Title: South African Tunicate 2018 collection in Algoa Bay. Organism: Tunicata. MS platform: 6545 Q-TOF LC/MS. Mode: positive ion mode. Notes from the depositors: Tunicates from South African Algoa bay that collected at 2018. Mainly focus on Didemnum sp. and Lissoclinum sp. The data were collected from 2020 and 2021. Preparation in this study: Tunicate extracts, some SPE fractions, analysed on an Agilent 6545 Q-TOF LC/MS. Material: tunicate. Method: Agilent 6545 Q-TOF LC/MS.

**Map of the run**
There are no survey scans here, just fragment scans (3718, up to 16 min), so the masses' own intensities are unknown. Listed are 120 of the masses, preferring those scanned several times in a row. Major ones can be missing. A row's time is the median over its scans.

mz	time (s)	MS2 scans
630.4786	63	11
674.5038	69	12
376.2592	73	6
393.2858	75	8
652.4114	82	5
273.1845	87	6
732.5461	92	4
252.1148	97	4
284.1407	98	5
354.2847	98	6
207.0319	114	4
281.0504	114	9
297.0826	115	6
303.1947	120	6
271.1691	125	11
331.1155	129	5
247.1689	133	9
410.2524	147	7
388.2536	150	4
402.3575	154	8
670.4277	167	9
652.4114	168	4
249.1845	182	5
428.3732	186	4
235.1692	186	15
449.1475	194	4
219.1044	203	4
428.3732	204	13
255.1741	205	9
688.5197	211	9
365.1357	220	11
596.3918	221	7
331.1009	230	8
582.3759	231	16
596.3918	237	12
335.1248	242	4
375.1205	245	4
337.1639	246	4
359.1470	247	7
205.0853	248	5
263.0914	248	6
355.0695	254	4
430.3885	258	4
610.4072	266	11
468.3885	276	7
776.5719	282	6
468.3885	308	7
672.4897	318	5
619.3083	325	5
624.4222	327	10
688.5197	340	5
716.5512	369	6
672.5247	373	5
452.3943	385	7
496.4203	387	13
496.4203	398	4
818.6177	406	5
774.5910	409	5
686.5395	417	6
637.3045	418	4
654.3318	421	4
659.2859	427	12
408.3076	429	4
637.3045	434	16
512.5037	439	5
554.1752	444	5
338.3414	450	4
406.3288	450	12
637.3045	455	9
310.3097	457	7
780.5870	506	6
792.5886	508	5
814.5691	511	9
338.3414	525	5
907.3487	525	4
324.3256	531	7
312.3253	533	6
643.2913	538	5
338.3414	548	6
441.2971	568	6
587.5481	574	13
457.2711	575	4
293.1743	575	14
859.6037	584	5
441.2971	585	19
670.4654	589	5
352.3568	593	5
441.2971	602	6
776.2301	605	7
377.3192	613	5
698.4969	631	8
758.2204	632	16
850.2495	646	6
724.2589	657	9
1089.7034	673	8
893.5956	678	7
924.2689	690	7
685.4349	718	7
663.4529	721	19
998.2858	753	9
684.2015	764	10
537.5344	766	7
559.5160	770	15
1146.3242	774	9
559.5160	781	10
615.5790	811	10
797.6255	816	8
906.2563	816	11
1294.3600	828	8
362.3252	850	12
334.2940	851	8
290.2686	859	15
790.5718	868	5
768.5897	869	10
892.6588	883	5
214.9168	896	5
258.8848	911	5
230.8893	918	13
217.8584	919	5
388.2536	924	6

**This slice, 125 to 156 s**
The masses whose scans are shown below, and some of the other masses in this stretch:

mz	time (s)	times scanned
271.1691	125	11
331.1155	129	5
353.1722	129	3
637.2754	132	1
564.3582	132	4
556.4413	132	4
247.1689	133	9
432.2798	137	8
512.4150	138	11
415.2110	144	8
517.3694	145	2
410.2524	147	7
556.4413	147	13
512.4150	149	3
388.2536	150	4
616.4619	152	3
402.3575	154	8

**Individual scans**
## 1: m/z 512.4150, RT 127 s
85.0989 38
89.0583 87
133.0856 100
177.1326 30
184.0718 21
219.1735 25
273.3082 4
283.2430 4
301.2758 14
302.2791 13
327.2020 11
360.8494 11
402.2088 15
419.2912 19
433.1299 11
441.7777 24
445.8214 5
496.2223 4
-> C26H58NO8+; most likely C26H54O8 as [M+NH4]+. No structure assigned.

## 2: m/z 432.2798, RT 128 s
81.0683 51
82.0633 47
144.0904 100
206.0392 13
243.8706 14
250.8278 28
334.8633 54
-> Tentative composition C18H42NO10+. This scan alone may not settle the call. Much of the strong signal is not assigned to this ion.

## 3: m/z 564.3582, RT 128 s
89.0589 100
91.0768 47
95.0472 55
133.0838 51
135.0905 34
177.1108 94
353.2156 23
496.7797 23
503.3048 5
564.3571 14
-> Likely dodecaethylene glycol, OCCOCCOCCOCCOCCOCCOCCOCCOCCOCCOCCOCCO (C24H50O13, [M+NH4]+).

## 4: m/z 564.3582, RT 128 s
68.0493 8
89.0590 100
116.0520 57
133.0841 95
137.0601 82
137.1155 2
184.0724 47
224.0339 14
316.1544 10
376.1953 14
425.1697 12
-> Low-mass fragments fit 89.0590 C4H9O2+, 68.0493 C4H6N+. Possible markers: 89.0590 (polyethylene glycol unit). No confident formula. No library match.

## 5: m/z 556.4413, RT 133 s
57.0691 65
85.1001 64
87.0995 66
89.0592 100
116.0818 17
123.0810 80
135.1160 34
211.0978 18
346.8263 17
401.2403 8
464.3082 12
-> C28H62NO9+; most likely C28H58O9 as [M+NH4]+. No structure assigned. Estimated probability 0.95. Likely class: Organooxygen compounds.
Peak assignments:
  57.0691 = C4H9+
  89.0592 = C4H9O2+
  123.0810 = C8H11O+
  135.1160 = C10H15+
Candidates for C28H58O9 [M+NH4]+, with the chance of each:
  Octaethylene glycol monododecyl ether, CCCCCCCCCCCCOCCOCCOCCOCCOCCOCCOCCOCCO: 0.45
  CCCCCCOCCOCCOCCOCCOCCOCCOCCOCCOCCCCCC: 0.08
  CC(C)(C)CCOCCOCCOCCOCCOCCOCCOCCOCCOCCC(C)(C)C: 0.05
  none of these: 0.42

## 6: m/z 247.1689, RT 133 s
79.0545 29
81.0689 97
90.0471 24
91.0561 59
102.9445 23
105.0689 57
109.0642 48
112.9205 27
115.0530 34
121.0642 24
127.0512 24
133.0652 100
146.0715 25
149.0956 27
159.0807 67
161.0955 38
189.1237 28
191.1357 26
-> Tentative composition C16H23O2+. Estimated probability 0.87.
Peak assignments:
  79.0545 = C6H7+
  81.0689 = C6H9+
  90.0471 = C7H6+•
  105.0689 = C8H9+
  109.0642 = C7H9O+
  121.0642 = C8H9O+
  133.0652 = C9H9O+
  146.0715 = C10H10O+•
  149.0956 = C10H13O+
  159.0807 = C11H11O+
  161.0955 = C11H13O+

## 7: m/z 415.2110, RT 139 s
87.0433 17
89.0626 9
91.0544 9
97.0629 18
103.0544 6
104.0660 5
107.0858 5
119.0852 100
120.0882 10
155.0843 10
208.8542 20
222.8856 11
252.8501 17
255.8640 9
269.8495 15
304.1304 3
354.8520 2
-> Composition C24H31O6+; not identified further. Estimated probability 0.91.
Peak assignments:
  87.0433 = C4H7O2+
  91.0544 = C7H7+
  103.0544 = C8H7+
  107.0858 = C8H11+
  119.0852 = C9H11+

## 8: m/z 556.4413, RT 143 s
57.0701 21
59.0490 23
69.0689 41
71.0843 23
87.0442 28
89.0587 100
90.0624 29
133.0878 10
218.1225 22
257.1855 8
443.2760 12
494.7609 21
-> C28H62NO9+; most likely C28H58O9 as [M+NH4]+. No structure assigned. Estimated probability 1.00. Likely class: Organooxygen compounds.
Peak assignments:
  57.0701 = C4H9+
  59.0490 = C3H7O+
  69.0689 = C5H9+
  87.0442 = C4H7O2+
  89.0587 = C4H9O2+
Candidates for C28H58O9 [M+NH4]+, with the chance of each:
  Octaethylene glycol monododecyl ether, CCCCCCCCCCCCOCCOCCOCCOCCOCCOCCOCCOCCO: 0.45
  CCCCCCOCCOCCOCCOCCOCCOCCOCCOCCOCCCCCC: 0.06
  CCCCCCCOCCOCCOCCOCCOCCOCCOCCOCCOCCCCC: 0.04
  none of these: 0.45

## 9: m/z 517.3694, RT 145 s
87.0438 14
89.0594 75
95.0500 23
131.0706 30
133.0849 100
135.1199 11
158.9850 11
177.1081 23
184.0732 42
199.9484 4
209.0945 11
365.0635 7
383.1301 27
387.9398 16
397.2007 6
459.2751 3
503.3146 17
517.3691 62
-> Low-mass fragments fit 131.0706 C6H11O3+, 95.0500 C6H7O+, 89.0594 C4H9O2+, 87.0438 C4H7O2+. Possible markers: 89.0594 (polyethylene glycol unit). No confident formula. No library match.

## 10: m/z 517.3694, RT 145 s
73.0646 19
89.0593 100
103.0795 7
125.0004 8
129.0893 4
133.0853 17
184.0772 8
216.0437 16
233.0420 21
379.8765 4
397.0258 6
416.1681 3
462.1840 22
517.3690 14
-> C26H54NaO8+; most likely C26H54O8 as [M+Na]+. No structure assigned. Another ion of the same compound would help confirm this. Estimated probability 0.78.
Peak assignments:
  73.0646 = C4H9O+
  89.0593 = C4H9O2+
  133.0853 = C6H13O3+
  517.3690 = C26H54NaO8+ (precursor)

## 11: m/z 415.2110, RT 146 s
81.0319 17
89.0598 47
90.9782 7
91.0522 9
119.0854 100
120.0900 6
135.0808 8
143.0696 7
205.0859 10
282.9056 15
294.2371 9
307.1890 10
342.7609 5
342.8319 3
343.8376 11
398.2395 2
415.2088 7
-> C24H31O6+; most likely C24H30O6 as [M+H]+. No structure assigned. This scan alone may not settle the call. Estimated probability 0.76.
Peak assignments:
  119.0854 = C9H11+
  135.0808 = C9H11O+
  143.0696 = C7H11O3+
  205.0859 = C12H13O3+
  307.1890 = C18H27O4+
  415.2088 = C24H31O6+ (precursor)

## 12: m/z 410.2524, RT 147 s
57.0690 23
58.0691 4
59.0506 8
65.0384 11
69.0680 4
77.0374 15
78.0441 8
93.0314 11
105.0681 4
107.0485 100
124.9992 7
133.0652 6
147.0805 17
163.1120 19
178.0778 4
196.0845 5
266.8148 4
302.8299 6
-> Low-mass fragments fit 163.1120 C11H15O+, 65.0384 C5H5+, 57.0690 C4H9+. No confident formula. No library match.

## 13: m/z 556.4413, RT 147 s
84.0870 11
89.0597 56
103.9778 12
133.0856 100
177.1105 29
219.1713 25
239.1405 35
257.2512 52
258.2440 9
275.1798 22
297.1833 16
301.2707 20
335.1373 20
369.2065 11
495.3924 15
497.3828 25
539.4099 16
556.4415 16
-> [M+NH4]+ of C28H58O9; probably Octaethylene glycol monododecyl ether, CCCCCCCCCCCCOCCOCCOCCOCCOCCOCCOCCOCCO or a near isomer.

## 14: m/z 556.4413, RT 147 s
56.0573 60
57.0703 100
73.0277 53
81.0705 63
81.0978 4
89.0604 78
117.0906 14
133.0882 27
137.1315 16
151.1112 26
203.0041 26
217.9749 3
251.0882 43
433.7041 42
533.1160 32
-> Composition C28H62NO9+; not identified further. Estimated probability 0.95. Likely class: Organooxygen compounds.
Peak assignments:
  57.0703 = C4H9+
  73.0277 = C3H5O2+
  81.0705 = C6H9+
  89.0604 = C4H9O2+
  117.0906 = C6H13O2+
  137.1315 = C10H17+
  151.1112 = C10H15O+

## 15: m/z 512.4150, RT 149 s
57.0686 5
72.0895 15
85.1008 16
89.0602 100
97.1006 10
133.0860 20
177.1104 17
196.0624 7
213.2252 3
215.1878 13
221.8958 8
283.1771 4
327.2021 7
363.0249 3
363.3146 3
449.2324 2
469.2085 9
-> [M+NH4]+ of C26H54O8; a weak lead is Dodecylheptaglycol, CCCCCCCCCCCCOCCOCCOCCOCCOCCOCCOCCO or something close to it. Estimated probability 0.65. Likely class: Organooxygen compounds.
Peak assignments:
  85.1008 = C6H13+
  89.0602 = C4H9O2+
  97.1006 = C7H13+
  133.0860 = C6H13O3+
  327.2021 = C14H31O8+

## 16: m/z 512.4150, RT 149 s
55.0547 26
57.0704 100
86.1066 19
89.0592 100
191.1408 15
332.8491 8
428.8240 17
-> C26H58NO8+; most likely C26H54O8 as [M+NH4]+. No structure assigned. Estimated probability 0.90. Likely class: Organooxygen compounds.
Peak assignments:
  55.0547 = C4H7+
  57.0704 = C4H9+
  89.0592 = C4H9O2+
Candidates for C26H54O8 [M+NH4]+, with the chance of each:
  Dodecylheptaglycol, CCCCCCCCCCCCOCCOCCOCCOCCOCCOCCOCCO: 0.53
  none of these: 0.47

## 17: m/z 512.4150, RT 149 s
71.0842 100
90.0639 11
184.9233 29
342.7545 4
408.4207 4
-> Composition C26H58NO8+; not identified further. This scan alone may not settle the call.

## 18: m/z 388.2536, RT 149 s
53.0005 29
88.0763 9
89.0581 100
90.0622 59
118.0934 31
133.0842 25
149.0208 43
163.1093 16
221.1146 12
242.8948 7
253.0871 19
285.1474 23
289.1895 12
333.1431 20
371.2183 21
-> Composition C16H38NO9+; not identified further. This scan alone may not settle the call. Much of the strong signal is not assigned to this ion.

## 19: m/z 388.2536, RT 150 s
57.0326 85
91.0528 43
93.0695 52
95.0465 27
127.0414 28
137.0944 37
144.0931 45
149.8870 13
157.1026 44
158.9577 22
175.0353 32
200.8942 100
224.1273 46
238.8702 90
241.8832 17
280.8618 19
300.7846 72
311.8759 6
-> Composition C16H38NO9+; not identified further. This scan alone may not settle the call. Much of the strong signal is not assigned to this ion.

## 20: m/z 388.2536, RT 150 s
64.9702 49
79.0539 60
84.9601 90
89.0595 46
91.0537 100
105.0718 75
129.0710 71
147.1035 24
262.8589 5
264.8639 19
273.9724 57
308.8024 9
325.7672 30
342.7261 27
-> Composition C16H38NO9+; not identified further. This scan alone may not settle the call. Much of the strong signal is not assigned to this ion.

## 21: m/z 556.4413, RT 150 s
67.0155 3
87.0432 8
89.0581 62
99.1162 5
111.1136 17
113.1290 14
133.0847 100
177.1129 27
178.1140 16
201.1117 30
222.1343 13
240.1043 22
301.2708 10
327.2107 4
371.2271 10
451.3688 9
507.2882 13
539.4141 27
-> Composition C28H62NO9+; not identified further.

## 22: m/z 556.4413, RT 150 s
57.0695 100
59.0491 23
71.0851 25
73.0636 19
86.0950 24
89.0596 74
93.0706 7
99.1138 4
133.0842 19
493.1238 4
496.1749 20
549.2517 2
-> [M+NH4]+ of C28H58O9; probably Octaethylene glycol monododecyl ether, CCCCCCCCCCCCOCCOCCOCCOCCOCCOCCOCCOCCO or a near isomer. Estimated probability 0.70. Likely class: Organooxygen compounds.
Peak assignments:
  57.0695 = C4H9+
  59.0491 = C3H7O+
  71.0851 = C5H11+
  89.0596 = C4H9O2+
  93.0706 = C7H9+

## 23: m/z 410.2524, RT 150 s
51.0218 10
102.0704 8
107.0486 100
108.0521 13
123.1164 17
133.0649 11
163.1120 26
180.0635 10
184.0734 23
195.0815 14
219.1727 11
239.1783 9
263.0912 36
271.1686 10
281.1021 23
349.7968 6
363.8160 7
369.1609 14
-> Low-mass fragments fit 163.1120 C11H15O+, 123.1164 C9H15+. No confident formula. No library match.

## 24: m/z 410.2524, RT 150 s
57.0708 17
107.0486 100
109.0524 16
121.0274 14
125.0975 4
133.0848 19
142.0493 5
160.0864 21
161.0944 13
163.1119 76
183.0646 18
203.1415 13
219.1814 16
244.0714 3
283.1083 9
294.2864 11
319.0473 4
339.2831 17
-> Low-mass fragments fit 163.1119 C11H15O+, 160.0864 C9H10N3+, 142.0493 C6H8NO3+. No confident formula. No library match.

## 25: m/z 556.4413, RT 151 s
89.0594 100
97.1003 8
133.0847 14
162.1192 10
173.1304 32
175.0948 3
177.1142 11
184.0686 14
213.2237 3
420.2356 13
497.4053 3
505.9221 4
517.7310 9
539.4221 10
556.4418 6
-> C28H62NO9+; most likely C28H58O9 as [M+NH4]+. No structure assigned. Estimated probability 0.88. Likely class: Organooxygen compounds.
Peak assignments:
  89.0594 = C4H9O2+
  97.1003 = C7H13+
  177.1142 = C11H15NO+•
  556.4418 = C28H62NO9+ (precursor)
Candidates for C28H58O9 [M+NH4]+, with the chance of each:
  Octaethylene glycol monododecyl ether, CCCCCCCCCCCCOCCOCCOCCOCCOCCOCCOCCOCCO: 0.47
  none of these: 0.53

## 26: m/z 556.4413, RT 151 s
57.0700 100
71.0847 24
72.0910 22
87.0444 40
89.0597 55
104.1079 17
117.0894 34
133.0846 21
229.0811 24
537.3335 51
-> [M+NH4]+ of C28H58O9; a weak lead is Octaethylene glycol monododecyl ether, CCCCCCCCCCCCOCCOCCOCCOCCOCCOCCOCCOCCO or something close to it. Estimated probability 0.52. Likely class: Organooxygen compounds.
Peak assignments:
  57.0700 = C4H9+
  71.0847 = C5H11+
  87.0444 = C4H7O2+
  89.0597 = C4H9O2+

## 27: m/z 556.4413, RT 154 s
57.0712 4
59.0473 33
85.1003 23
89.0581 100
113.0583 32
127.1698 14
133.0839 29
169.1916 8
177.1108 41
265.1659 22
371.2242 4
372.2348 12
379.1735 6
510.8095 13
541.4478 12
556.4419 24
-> Composition C28H62NO9+; not identified further. Much of the strong signal is not assigned to this ion.

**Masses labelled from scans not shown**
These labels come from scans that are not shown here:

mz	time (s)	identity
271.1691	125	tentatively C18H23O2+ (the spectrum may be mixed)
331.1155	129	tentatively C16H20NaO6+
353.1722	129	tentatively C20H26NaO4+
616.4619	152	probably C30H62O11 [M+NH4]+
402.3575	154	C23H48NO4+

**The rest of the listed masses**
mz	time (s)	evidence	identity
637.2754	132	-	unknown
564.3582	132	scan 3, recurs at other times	likely dodecaethylene glycol, C24H50O13 [M+NH4]+, usually a lab contaminant (perhaps background, or a peak's tail)
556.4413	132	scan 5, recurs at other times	probably C28H58O9 [M+NH4]+ (perhaps background, or a peak's tail)
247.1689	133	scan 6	tentatively C16H23O2+
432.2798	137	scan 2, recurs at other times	tentatively C18H42NO10+ (the spectrum may be mixed) (perhaps background, or a peak's tail)
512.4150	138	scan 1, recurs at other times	probably C26H54O8 [M+NH4]+ (perhaps background, or a peak's tail)
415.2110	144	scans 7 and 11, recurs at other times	probably C24H30O6 [M+H]+ (perhaps background, or a peak's tail)
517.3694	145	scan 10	probably C26H54O8 [M+Na]+
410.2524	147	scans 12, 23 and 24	unknown
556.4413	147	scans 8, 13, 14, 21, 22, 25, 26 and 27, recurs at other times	likely Octaethylene glycol monododecyl ether or an isomer, C28H58O9 [M+NH4]+, usually a lab contaminant (perhaps background, or a peak's tail)
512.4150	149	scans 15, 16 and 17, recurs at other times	tentatively Dodecylheptaglycol or an isomer, C26H54O8 [M+NH4]+, usually a lab contaminant (perhaps background, or a peak's tail)
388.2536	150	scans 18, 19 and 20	probably C16H38NO9+ (the spectrum may be mixed)